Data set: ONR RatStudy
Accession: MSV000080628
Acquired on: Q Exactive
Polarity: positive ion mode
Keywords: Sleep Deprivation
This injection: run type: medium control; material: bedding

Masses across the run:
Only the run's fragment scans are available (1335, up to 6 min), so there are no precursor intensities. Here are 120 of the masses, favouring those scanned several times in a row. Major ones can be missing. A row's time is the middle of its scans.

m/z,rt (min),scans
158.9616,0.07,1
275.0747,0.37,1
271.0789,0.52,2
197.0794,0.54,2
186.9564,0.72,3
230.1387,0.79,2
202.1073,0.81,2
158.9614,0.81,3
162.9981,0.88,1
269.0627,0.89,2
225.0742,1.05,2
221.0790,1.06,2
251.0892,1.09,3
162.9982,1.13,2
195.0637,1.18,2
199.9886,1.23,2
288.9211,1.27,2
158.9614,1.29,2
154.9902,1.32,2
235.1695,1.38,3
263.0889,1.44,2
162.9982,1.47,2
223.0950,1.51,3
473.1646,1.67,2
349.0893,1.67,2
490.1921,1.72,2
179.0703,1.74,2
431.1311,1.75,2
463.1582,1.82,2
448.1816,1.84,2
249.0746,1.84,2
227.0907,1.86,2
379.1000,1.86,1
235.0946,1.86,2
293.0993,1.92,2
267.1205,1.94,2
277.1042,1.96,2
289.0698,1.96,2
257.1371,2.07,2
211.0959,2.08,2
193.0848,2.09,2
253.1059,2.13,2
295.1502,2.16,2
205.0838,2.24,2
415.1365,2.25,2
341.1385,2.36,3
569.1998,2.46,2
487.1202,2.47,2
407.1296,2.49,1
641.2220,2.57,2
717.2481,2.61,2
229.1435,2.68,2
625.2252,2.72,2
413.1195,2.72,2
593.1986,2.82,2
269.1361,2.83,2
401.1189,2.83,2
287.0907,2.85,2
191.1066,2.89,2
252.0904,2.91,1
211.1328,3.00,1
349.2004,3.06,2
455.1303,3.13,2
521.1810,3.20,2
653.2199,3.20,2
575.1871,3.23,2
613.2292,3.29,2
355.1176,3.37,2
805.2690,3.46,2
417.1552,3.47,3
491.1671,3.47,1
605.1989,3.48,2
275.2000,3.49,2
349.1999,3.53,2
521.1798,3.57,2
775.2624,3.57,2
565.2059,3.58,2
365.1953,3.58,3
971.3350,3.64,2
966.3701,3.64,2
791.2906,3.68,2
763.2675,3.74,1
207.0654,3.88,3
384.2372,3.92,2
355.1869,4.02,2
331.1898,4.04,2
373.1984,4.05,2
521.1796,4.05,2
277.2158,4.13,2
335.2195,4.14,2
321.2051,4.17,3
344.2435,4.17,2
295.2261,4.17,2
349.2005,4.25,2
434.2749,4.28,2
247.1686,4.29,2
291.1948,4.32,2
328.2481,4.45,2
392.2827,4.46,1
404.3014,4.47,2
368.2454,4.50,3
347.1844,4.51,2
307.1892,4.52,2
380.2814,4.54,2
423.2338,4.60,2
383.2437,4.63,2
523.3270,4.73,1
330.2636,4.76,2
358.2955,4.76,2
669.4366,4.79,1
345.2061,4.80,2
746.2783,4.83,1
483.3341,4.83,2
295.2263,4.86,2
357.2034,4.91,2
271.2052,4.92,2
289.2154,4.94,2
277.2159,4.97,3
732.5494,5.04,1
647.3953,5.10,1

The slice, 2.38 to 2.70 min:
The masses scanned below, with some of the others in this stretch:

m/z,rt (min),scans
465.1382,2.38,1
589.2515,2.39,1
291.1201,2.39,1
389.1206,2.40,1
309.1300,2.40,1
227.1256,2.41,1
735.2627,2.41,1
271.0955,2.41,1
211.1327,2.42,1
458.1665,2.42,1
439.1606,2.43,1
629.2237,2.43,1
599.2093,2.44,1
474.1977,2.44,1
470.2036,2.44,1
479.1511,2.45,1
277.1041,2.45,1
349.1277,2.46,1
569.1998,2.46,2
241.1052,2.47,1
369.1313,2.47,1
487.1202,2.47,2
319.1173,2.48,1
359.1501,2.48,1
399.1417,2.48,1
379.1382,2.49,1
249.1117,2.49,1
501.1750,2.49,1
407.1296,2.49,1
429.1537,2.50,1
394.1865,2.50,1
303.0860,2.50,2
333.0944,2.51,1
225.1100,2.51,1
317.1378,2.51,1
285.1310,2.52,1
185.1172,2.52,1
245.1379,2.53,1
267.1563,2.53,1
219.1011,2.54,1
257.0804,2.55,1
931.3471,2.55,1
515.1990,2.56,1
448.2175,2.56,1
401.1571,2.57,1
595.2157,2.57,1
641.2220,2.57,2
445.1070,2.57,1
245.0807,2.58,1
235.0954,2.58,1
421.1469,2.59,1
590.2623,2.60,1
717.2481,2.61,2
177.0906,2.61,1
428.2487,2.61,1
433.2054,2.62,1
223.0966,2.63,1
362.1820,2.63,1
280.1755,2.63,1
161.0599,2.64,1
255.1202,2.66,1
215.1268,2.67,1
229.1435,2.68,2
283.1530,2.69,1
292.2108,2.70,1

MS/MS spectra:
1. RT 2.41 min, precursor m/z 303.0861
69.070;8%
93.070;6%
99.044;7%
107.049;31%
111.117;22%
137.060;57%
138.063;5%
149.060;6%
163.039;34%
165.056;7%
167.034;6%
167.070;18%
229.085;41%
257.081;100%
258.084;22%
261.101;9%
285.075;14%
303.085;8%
Ion C16H15O6+, likely [M+H]+ of C16H14O6; structure open.
Fragment ions:
- m/z 69.070 C5H9+
- m/z 93.070 C7H9+
- m/z 99.044 C5H7O2+
- m/z 107.049 C7H7O+
- m/z 137.060 C8H9O2+
- m/z 149.060 C9H9O2+
- m/z 163.039 C9H7O3+
- m/z 167.034 C8H7O4+
- m/z 167.070 C9H11O3+
- m/z 229.085 C14H13O3+
- m/z 257.081 C15H13O4+
- m/z 285.075 C16H13O5+
- m/z 303.085 precursor

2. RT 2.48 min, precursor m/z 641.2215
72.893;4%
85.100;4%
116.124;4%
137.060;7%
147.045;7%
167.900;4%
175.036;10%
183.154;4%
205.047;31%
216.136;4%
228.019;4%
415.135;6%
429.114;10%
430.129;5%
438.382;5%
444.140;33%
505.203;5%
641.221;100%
Ion C31H38NaO13+, likely [M+Na]+ of C31H38O13; structure open.
Fragment ions:
- m/z 137.060 C8H9O2+
- m/z 175.036 C8H8NaO3+
- m/z 205.047 C9H10NaO4+
- m/z 415.135 C20H24NaO8+
- m/z 429.114 C20H22NaO9+
- m/z 505.203 C24H34NaO10+
- m/z 641.221 precursor

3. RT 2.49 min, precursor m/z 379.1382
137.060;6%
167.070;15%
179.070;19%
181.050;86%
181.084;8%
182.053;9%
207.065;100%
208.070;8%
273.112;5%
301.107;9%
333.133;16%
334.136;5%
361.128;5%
Ion C19H23O8+, likely [M+H]+ of C19H22O8; structure open.
Fragment ions:
- m/z 137.060 C8H9O2+
- m/z 167.070 C9H11O3+
- m/z 179.070 C10H11O3+
- m/z 181.050 C9H9O4+
- m/z 207.065 C11H11O4+
- m/z 273.112 C16H17O4+
- m/z 301.107 C17H17O5+
- m/z 333.133 C18H21O6+
- m/z 361.128 C19H21O7+
Candidates for C19H22O8 [M+H]+, with the chance of each:
- COc1cc(C(=O)C(CO)c2cc(OC)c(O)c(OC)c2)cc(OC)c1O: 0.18
- COc1cc(C(=O)C(CO)Oc2c(OC)cccc2OC)cc(OC)c1O: 0.07
- other: 0.75

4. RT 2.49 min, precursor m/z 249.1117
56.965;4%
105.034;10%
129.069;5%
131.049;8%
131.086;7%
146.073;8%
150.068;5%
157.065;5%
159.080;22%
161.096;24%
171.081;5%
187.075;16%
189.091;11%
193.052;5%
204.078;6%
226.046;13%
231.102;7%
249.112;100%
Composition C14H17O4+; not identified further.
Fragment ions:
- m/z 105.034 C7H5O+
- m/z 129.069 C10H9+
- m/z 131.049 C9H7O+
- m/z 131.086 C10H11+
- m/z 146.073 C10H10O+•
- m/z 150.068 C9H10O2+•
- m/z 157.065 C11H9O+
- m/z 159.080 C11H11O+
- m/z 161.096 C11H13O+
- m/z 171.081 C12H11O+
- m/z 187.075 C12H11O2+
- m/z 189.091 C12H13O2+
- m/z 204.078 C12H12O3+•
- m/z 231.102 C14H15O3+
- m/z 249.112 precursor

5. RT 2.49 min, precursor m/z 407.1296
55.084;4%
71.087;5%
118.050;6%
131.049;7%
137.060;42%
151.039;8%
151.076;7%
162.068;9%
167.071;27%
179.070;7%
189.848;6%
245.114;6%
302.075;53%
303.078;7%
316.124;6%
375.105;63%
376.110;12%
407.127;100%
Losses from the precursor: CH4O to 375.105. By mass alone: 151.076 C9H11O2+, 118.050 C4H8NO3+, 71.087 C5H11+. Formula candidates: C15H23N2O11+ 0.31. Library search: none.

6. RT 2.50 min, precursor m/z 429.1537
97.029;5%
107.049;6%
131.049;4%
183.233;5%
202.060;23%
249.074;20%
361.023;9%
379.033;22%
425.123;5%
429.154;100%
Ion C21H26NaO8+, likely [M+Na]+ of C21H26O8; structure open.
Fragment ions:
- m/z 97.029 C5H5O2+
- m/z 107.049 C7H7O+
- m/z 131.049 C9H7O+
- m/z 202.060 C10H11NaO3+•
- m/z 249.074 C11H14NaO5+
- m/z 429.154 precursor
Candidates for C21H26O8 [M+Na]+, with the chance of each:
- COc1cc(C=CCO)ccc1OC(CO)C(O)c1cc(OC)c(O)c(OC)c1: 0.43
- other: 0.57

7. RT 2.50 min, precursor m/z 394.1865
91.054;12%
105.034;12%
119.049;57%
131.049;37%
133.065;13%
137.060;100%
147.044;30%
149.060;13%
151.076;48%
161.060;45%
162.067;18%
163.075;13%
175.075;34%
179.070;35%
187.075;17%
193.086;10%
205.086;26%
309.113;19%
Tentatively COc1cc(C(O)C(CO)Oc2ccc(C=CCO)cc2OC)ccc1O or a related isomer (C20H24O7, [M+NH4]+).
Fragment ions:
- m/z 91.054 C7H7+
- m/z 105.034 C7H5O+
- m/z 119.049 C8H7O+
- m/z 131.049 C9H7O+
- m/z 133.065 C9H9O+
- m/z 137.060 C8H9O2+
- m/z 147.044 C9H7O2+
- m/z 149.060 C9H9O2+
- m/z 151.076 C9H11O2+
- m/z 161.060 C10H9O2+
- m/z 162.067 C10H10O2+•
- m/z 163.075 C10H11O2+
- m/z 175.075 C11H11O2+
- m/z 179.070 C10H11O3+
- m/z 187.075 C12H11O2+
- m/z 193.086 C11H13O3+
- m/z 205.086 C12H13O3+
- m/z 309.113 C19H17O4+
Candidates for C20H24O7 [M+NH4]+, with the chance of each:
- COc1cc(C(O)C(CO)Oc2ccc(C=CCO)cc2OC)ccc1O: 0.40
- COc1cc(C(O)CC(O)Oc2ccc(C=CCO)cc2OC)ccc1O: 0.05
- other: 0.55

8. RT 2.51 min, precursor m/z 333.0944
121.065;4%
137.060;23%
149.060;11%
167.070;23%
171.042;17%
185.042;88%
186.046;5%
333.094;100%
Tentatively 1-O-trans-cinnamoyl-beta-D-glucopyranose, O=C(C=Cc1ccccc1)OC1OC(CO)C(O)C(O)C1O or a related isomer (C15H18O7, [M+Na]+).
Fragment ions:
- m/z 121.065 C8H9O+
- m/z 137.060 C8H9O2+
- m/z 149.060 C9H9O2+
- m/z 167.070 C9H11O3+
- m/z 171.042 C9H8NaO2+
- m/z 185.042 C6H10NaO5+
- m/z 333.094 precursor

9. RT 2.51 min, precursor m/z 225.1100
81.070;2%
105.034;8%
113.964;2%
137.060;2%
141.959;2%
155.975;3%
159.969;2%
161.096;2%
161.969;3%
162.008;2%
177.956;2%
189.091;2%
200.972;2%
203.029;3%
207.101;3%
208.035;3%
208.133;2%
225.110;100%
Tentative composition C10H18NaO4+. This spectrum alone may not be enough to confirm it.

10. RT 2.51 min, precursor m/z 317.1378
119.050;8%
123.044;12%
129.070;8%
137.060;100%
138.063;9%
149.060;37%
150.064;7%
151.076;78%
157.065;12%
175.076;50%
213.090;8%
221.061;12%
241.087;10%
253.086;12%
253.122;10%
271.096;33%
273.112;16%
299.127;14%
Composition C18H21O5+; not identified further.
Fragment ions:
- m/z 119.050 C8H7O+
- m/z 123.044 C7H7O2+
- m/z 129.070 C10H9+
- m/z 137.060 C8H9O2+
- m/z 149.060 C9H9O2+
- m/z 151.076 C9H11O2+
- m/z 157.065 C11H9O+
- m/z 175.076 C11H11O2+
- m/z 213.090 C14H13O2+
- m/z 221.061 C15H9O2+
- m/z 241.087 C15H13O3+
- m/z 253.086 C16H13O3+
- m/z 253.122 C17H17O2+
- m/z 271.096 C16H15O4+
- m/z 273.112 C16H17O4+
- m/z 299.127 C18H19O4+

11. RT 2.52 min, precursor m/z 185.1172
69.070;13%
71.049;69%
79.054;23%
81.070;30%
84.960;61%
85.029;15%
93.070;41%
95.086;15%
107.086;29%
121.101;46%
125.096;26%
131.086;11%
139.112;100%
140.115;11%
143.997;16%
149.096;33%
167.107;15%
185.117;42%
Composition C10H17O3+; not identified further.
Fragment ions:
- m/z 69.070 C5H9+
- m/z 71.049 C4H7O+
- m/z 79.054 C6H7+
- m/z 81.070 C6H9+
- m/z 85.029 C4H5O2+
- m/z 93.070 C7H9+
- m/z 95.086 C7H11+
- m/z 107.086 C8H11+
- m/z 121.101 C9H13+
- m/z 125.096 C8H13O+
- m/z 131.086 C10H11+
- m/z 139.112 C9H15O+
- m/z 149.096 C10H13O+
- m/z 167.107 C10H15O2+
- m/z 185.117 precursor

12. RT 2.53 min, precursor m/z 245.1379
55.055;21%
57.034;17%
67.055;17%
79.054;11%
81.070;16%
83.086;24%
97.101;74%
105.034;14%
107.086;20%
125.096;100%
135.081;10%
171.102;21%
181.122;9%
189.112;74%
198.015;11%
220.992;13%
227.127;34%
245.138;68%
Composition C12H21O5+; not identified further.
Fragment ions:
- m/z 55.055 C4H7+
- m/z 57.034 C3H5O+
- m/z 67.055 C5H7+
- m/z 79.054 C6H7+
- m/z 81.070 C6H9+
- m/z 83.086 C6H11+
- m/z 97.101 C7H13+
- m/z 105.034 C7H5O+
- m/z 107.086 C8H11+
- m/z 125.096 C8H13O+
- m/z 135.081 C9H11O+
- m/z 171.102 C9H15O3+
- m/z 181.122 C11H17O2+
- m/z 189.112 C9H17O4+
- m/z 227.127 C12H19O4+
- m/z 245.138 precursor

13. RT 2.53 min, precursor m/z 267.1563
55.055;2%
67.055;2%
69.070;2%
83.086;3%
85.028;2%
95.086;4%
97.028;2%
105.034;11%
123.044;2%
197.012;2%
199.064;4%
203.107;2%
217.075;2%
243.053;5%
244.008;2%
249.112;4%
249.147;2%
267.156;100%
Tentative composition C13H24NaO4+.
Fragment ions:
- m/z 55.055 C4H7+
- m/z 67.055 C5H7+
- m/z 69.070 C5H9+
- m/z 83.086 C6H11+
- m/z 85.028 C4H5O2+
- m/z 95.086 C7H11+
- m/z 97.028 C5H5O2+
- m/z 105.034 C7H5O+
- m/z 123.044 C7H7O2+
- m/z 249.147 C13H22NaO3+
- m/z 267.156 precursor
Candidates for C13H24O4 [M+Na]+, with the chance of each:
- Brassylic acid, O=C(O)CCCCCCCCCCCC(=O)O: 0.34
- other: 0.66

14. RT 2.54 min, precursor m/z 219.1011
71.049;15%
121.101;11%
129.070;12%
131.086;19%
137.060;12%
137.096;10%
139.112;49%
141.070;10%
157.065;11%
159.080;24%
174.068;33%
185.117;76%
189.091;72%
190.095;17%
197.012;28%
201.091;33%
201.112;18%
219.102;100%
Composition C13H15O3+; not identified further. Possibly formed in the source.
Fragment ions:
- m/z 71.049 C4H7O+
- m/z 121.101 C9H13+
- m/z 129.070 C10H9+
- m/z 131.086 C10H11+
- m/z 137.060 C8H9O2+
- m/z 137.096 C9H13O+
- m/z 141.070 C11H9+
- m/z 157.065 C11H9O+
- m/z 159.080 C11H11O+
- m/z 174.068 C11H10O2+•
- m/z 189.091 C12H13O2+
- m/z 201.091 C13H13O2+
- m/z 219.102 precursor

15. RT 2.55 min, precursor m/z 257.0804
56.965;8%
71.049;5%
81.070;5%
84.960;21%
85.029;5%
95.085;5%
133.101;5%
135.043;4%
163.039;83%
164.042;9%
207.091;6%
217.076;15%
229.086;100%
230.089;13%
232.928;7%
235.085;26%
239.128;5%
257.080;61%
Tentative composition C15H13O4+.
Fragment ions:
- m/z 71.049 C4H7O+
- m/z 85.029 C4H5O2+
- m/z 135.043 C8H7O2+
- m/z 163.039 C9H7O3+
- m/z 229.086 C14H13O3+
- m/z 257.080 precursor

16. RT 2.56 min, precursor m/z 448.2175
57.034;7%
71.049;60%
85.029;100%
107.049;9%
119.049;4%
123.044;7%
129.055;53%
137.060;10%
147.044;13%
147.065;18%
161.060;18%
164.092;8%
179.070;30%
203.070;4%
Tentatively CC1OC(OC2C(O)C(CO)OC(OCCc3ccccc3)C2O)C(O)C(O)C1O or a related isomer (C20H30O10, [M+NH4]+). Likely class: Organooxygen compounds.
Fragment ions:
- m/z 57.034 C3H5O+
- m/z 71.049 C4H7O+
- m/z 85.029 C4H5O2+
- m/z 107.049 C7H7O+
- m/z 119.049 C8H7O+
- m/z 123.044 C7H7O2+
- m/z 129.055 C6H9O3+
- m/z 137.060 C8H9O2+
- m/z 147.044 C9H7O2+
- m/z 147.065 C6H11O4+
- m/z 161.060 C10H9O2+
- m/z 164.092 C6H14NO4+
- m/z 179.070 C10H11O3+
- m/z 203.070 C12H11O3+

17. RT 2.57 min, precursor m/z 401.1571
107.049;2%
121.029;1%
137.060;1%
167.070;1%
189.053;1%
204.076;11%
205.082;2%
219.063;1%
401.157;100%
Ion C20H26NaO7+, likely [M+Na]+ of C20H26O7; structure open.
Fragment ions:
- m/z 107.049 C7H7O+
- m/z 121.029 C7H5O2+
- m/z 137.060 C8H9O2+
- m/z 167.070 C9H11O3+
- m/z 189.053 C9H10NaO3+
- m/z 204.076 C10H13NaO3+•
- m/z 219.063 C10H12NaO4+
- m/z 401.157 precursor
Candidates for C20H26O7 [M+Na]+, with the chance of each:
- 4,7,9,9'-Tetrahydroxy-3,3'-dimethoxy-8-O-4'-neolignan, COc1cc(C(O)C(CO)Oc2ccc(CCCO)cc2OC)ccc1O: 0.48
- other: 0.52

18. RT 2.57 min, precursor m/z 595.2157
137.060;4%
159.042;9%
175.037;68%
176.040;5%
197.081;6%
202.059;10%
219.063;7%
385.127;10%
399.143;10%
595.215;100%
Ion C30H36NaO11+, likely [M+Na]+ of C30H36O11; structure open.
Fragment ions:
- m/z 137.060 C8H9O2+
- m/z 159.042 C8H8NaO2+
- m/z 175.037 C8H8NaO3+
- m/z 197.081 C10H13O4+
- m/z 202.059 C10H11NaO3+•
- m/z 219.063 C10H12NaO4+
- m/z 595.215 precursor
Candidates for C30H36O11 [M+Na]+, with the chance of each:
- COc1cc(C(O)C(CO)Oc2ccc(C(O)C(CO)Oc3ccc(C=CCO)cc3OC)cc2OC)ccc1O (in silico): 0.13
- COc1cc(C(O)C(CO)Oc2c(OC)cc(C3Oc4c(O)cc(CCCO)cc4C3CO)cc2OC)ccc1O (in silico): 0.06
- COc1cc(C(O)C(CO)Oc2ccc(C3OC(c4ccc(O)c(OC)c4)C(CO)C3CO)cc2OC)ccc1O: 0.03
- COc1ccc(C(O)C(CO)Oc2c(OC)cc(C3Oc4c(O)cc(CCCO)cc4C3CO)cc2OC)cc1O: 0.03
- other: 0.75

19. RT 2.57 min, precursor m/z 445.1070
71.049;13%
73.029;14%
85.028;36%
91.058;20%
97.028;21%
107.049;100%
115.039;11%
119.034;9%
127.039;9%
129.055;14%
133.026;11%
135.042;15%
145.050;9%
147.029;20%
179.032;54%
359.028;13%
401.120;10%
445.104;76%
By mass alone: 129.055 C6H9O3+, 115.039 C5H7O3+, 85.028 C4H5O2+, 73.029 C3H5O2+, 71.049 C4H7O+. No confident formula. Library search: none.

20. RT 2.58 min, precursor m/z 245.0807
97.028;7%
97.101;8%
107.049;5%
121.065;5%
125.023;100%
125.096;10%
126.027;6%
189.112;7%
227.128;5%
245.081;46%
Composition C14H13O4+; not identified further.
Fragment ions:
- m/z 97.028 C5H5O2+
- m/z 107.049 C7H7O+
- m/z 121.065 C8H9O+
- m/z 125.023 C6H5O3+
- m/z 245.081 precursor

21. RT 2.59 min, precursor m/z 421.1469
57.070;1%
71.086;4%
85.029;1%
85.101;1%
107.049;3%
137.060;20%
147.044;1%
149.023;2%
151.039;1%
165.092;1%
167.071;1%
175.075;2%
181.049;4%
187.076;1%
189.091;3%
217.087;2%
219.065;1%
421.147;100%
By mass alone: 85.101 C6H13+, 85.029 C4H5O2+, 71.086 C5H11+, 57.070 C4H9+. Formula candidates: C21H25O9+ 0.28. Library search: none.

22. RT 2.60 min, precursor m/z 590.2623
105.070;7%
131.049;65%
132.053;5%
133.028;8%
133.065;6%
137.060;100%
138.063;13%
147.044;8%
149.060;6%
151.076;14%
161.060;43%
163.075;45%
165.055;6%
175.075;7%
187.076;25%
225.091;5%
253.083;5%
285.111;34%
Appears at about the same time as scan 18, and together they fit one molecule, C30H36O11, as [M+Na]+ there and [M+NH4]+ here. The ion is then C30H40NO11+.
Fragment ions:
- m/z 105.070 C8H9+
- m/z 131.049 C9H7O+
- m/z 133.028 C8H5O2+
- m/z 133.065 C9H9O+
- m/z 137.060 C8H9O2+
- m/z 147.044 C9H7O2+
- m/z 149.060 C9H9O2+
- m/z 151.076 C9H11O2+
- m/z 161.060 C10H9O2+
- m/z 163.075 C10H11O2+
- m/z 165.055 C9H9O3+
- m/z 175.075 C11H11O2+
- m/z 187.076 C12H11O2+
- m/z 225.091 C15H13O2+
- m/z 285.111 C17H17O4+

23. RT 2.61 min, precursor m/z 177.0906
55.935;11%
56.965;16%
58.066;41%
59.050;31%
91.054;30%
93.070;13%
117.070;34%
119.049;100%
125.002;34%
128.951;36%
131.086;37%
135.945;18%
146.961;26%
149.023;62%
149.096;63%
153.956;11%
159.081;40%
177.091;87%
Composition C11H13O2+; not identified further.
Fragment ions:
- m/z 59.050 C3H7O+
- m/z 91.054 C7H7+
- m/z 93.070 C7H9+
- m/z 117.070 C9H9+
- m/z 119.049 C8H7O+
- m/z 131.086 C10H11+
- m/z 149.096 C10H13O+
- m/z 159.081 C11H11O+
- m/z 177.091 precursor

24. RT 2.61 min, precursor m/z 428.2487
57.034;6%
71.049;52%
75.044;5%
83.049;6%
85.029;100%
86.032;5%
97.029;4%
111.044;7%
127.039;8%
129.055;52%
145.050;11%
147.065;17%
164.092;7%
Ion C18H38NO10+, likely [M+NH4]+ of C18H34O10; structure open. Likely class: Fatty Acyls.
Fragment ions:
- m/z 57.034 C3H5O+
- m/z 71.049 C4H7O+
- m/z 75.044 C3H7O2+
- m/z 83.049 C5H7O+
- m/z 85.029 C4H5O2+
- m/z 97.029 C5H5O2+
- m/z 111.044 C6H7O2+
- m/z 127.039 C6H7O3+
- m/z 129.055 C6H9O3+
- m/z 145.050 C6H9O4+
- m/z 147.065 C6H11O4+
- m/z 164.092 C6H14NO4+
Candidates for C18H34O10 [M+NH4]+, with the chance of each:
- CCCCCCOC1OC(COC2OC(C)C(O)C(O)C2O)C(O)C(O)C1O (in silico): 0.06
- CCCCCCOC1OC(CO)C(O)C(O)C1OC1OC(C)C(O)C(O)C1O: 0.04
- other: 0.90

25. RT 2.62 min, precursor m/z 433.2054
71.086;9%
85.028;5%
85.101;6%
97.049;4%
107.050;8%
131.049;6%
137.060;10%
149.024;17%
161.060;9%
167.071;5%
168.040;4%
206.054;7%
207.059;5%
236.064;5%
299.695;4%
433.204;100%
Elutes with scan 24, and the two masses fit one molecule, C18H34O10, as [M+NH4]+ there and [M+Na]+ here. The ion is then C18H34NaO10+.
Fragment ions:
- m/z 71.086 C5H11+
- m/z 85.028 C4H5O2+
- m/z 85.101 C6H13+
- m/z 107.050 C7H7O+
- m/z 131.049 C9H7O+
- m/z 137.060 C8H9O2+
- m/z 149.024 C8H5O3+
- m/z 161.060 C10H9O2+
- m/z 167.071 C9H11O3+
- m/z 433.204 precursor

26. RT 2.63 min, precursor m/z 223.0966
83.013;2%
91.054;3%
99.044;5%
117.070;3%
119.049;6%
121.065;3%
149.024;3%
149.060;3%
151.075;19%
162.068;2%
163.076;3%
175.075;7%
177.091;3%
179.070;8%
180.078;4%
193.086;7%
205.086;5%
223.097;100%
Ion C12H15O4+, likely [M+H]+ of C12H14O4; structure open.
Fragment ions:
- m/z 83.013 C4H3O2+
- m/z 91.054 C7H7+
- m/z 99.044 C5H7O2+
- m/z 117.070 C9H9+
- m/z 119.049 C8H7O+
- m/z 121.065 C8H9O+
- m/z 149.024 C8H5O3+
- m/z 149.060 C9H9O2+
- m/z 151.075 C9H11O2+
- m/z 162.068 C10H10O2+•
- m/z 163.076 C10H11O2+
- m/z 175.075 C11H11O2+
- m/z 177.091 C11H13O2+
- m/z 179.070 C10H11O3+
- m/z 180.078 C10H12O3+•
- m/z 193.086 C11H13O3+
- m/z 205.086 C12H13O3+
- m/z 223.097 precursor

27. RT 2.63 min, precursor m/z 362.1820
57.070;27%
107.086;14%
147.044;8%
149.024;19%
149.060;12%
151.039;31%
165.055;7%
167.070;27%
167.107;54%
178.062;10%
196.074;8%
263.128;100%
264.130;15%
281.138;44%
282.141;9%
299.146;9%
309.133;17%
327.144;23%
Ion C16H28NO8+, likely [M+NH4]+ of C16H24O8; structure open.
Fragment ions:
- m/z 57.070 C4H9+
- m/z 107.086 C8H11+
- m/z 147.044 C9H7O2+
- m/z 149.024 C8H5O3+
- m/z 149.060 C9H9O2+
- m/z 151.039 C8H7O3+
- m/z 165.055 C9H9O3+
- m/z 167.070 C9H11O3+
- m/z 167.107 C10H15O2+
- m/z 178.062 C10H10O3+•
- m/z 263.128 C15H19O4+
- m/z 281.138 C15H21O5+
- m/z 309.133 C16H21O6+
- m/z 327.144 C16H23O7+

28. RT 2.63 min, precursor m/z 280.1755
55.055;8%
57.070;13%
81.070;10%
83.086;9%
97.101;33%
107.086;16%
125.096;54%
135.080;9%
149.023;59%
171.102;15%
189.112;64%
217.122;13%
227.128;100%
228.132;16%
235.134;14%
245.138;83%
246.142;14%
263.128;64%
Ion C12H26NO6+, likely [M+NH4]+ of C12H22O6; structure open.
Fragment ions:
- m/z 55.055 C4H7+
- m/z 57.070 C4H9+
- m/z 81.070 C6H9+
- m/z 83.086 C6H11+
- m/z 97.101 C7H13+
- m/z 107.086 C8H11+
- m/z 125.096 C8H13O+
- m/z 135.080 C9H11O+
- m/z 171.102 C9H15O3+
- m/z 189.112 C9H17O4+
- m/z 227.128 C12H19O4+
- m/z 245.138 C12H21O5+

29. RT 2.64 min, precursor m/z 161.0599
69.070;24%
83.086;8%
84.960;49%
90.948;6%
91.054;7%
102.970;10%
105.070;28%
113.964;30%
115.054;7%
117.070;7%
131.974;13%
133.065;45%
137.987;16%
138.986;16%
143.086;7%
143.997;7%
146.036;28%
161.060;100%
Composition C10H9O2+; not identified further.

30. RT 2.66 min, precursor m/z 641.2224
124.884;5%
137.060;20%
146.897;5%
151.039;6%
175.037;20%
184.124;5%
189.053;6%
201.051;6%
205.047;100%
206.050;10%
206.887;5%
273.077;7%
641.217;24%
Ion C31H38NaO13+, likely [M+Na]+ of C31H38O13; structure open. A better scan would help confirm this.
Fragment ions:
- m/z 137.060 C8H9O2+
- m/z 151.039 C8H7O3+
- m/z 175.037 C8H8NaO3+
- m/z 189.053 C9H10NaO3+
- m/z 205.047 C9H10NaO4+
- m/z 273.077 C15H13O5+
- m/z 641.217 precursor

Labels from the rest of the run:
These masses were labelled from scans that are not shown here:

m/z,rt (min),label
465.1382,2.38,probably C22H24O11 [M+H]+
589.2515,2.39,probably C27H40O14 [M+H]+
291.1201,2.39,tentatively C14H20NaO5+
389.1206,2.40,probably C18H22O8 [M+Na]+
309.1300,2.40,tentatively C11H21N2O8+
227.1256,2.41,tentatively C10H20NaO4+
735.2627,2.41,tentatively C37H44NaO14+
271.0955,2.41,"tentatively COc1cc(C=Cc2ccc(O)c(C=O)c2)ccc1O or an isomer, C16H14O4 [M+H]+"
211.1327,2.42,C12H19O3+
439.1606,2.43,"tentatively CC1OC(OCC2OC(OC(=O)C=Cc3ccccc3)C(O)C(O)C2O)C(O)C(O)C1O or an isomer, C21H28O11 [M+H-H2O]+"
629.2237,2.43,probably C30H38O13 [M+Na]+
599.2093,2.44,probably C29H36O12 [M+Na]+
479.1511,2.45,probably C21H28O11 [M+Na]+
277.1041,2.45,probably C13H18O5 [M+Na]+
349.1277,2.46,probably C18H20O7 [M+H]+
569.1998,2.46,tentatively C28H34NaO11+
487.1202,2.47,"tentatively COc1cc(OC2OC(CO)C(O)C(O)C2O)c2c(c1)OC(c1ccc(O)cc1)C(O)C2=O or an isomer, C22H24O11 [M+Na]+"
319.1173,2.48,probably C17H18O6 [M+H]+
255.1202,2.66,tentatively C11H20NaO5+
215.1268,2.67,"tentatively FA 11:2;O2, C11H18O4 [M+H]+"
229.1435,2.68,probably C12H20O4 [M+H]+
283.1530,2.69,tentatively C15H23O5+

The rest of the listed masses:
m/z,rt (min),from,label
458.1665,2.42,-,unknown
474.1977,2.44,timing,probably [M+NH4]+ of the molecule that gives 439.1606 (C21H28O11)
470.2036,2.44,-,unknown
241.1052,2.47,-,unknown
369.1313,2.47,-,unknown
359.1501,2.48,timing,probably [M+H-H2O]+ of the molecule that gives 394.1865 (tentatively COc1cc(C(O)C(CO)Oc2ccc(C=CCO)cc2OC)ccc1O or an isomer)
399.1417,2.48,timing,probably [M+Na]+ of the molecule that gives 394.1865 (tentatively COc1cc(C(O)C(CO)Oc2ccc(C=CCO)cc2OC)ccc1O or an isomer)
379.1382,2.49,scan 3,probably C19H22O8 [M+H]+
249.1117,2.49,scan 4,C14H17O4+
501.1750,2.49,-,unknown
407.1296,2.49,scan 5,unknown
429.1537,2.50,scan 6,probably C21H26O8 [M+Na]+
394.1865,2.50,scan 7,"tentatively COc1cc(C(O)C(CO)Oc2ccc(C=CCO)cc2OC)ccc1O or an isomer, C20H24O7 [M+NH4]+"
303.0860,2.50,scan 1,probably C16H14O6 [M+H]+
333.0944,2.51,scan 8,"tentatively 1-O-trans-cinnamoyl-beta-D-glucopyranose or an isomer, C15H18O7 [M+Na]+"
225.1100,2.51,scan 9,tentatively C10H18NaO4+
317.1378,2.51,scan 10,C18H21O5+
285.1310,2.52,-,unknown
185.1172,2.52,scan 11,C10H17O3+
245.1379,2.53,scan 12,C12H21O5+
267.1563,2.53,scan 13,tentatively C13H24NaO4+
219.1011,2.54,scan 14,C13H15O3+
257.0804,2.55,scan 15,tentatively C15H13O4+
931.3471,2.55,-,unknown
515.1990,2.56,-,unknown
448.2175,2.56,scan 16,"tentatively CC1OC(OC2C(O)C(CO)OC(OCCc3ccccc3)C2O)C(O)C(O)C1O or an isomer, C20H30O10 [M+NH4]+"
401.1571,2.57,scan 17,probably C20H26O7 [M+Na]+
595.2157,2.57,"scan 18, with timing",probably [M+Na]+ of the molecule that gives 590.2623 (C30H36O11)
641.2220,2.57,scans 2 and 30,probably C31H38O13 [M+Na]+
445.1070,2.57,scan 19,unknown
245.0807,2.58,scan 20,C14H13O4+
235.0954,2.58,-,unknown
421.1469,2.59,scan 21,unknown
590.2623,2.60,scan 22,probably C30H36O11 [M+NH4]+
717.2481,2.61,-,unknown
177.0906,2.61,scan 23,C11H13O2+
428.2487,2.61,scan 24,probably C18H34O10 [M+NH4]+
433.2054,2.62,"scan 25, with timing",probably [M+Na]+ of the molecule that gives 428.2487 (C18H34O10)
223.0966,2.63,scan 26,probably C12H14O4 [M+H]+
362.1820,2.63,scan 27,probably C16H24O8 [M+NH4]+
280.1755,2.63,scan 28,probably C12H22O6 [M+NH4]+
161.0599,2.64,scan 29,probably C10H9O2+
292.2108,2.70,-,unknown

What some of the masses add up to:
- At 2.43 min, 2 masses probably come from one molecule, tentatively CC1OC(OCC2OC(OC(=O)C=Cc3ccccc3)C(O)C(O)C2O)C(O)C(O)C1O or an isomer (C21H28O11): 439.1606 [M+H-H2O]+ and 474.1977 [M+NH4]+.
- At 2.50 min, 3 masses probably come from one molecule, tentatively COc1cc(C(O)C(CO)Oc2ccc(C=CCO)cc2OC)ccc1O or an isomer (C20H24O7): 394.1865 [M+NH4]+, 399.1417 [M+Na]+ and 359.1501 [M+H-H2O]+.
- At 2.60 min, 2 masses probably come from one molecule, C30H36O11: 590.2623 [M+NH4]+ and 595.2157 [M+Na]+.
- At 2.61 min, 2 masses probably come from one molecule, C18H34O10: 428.2487 [M+NH4]+ and 433.2054 [M+Na]+.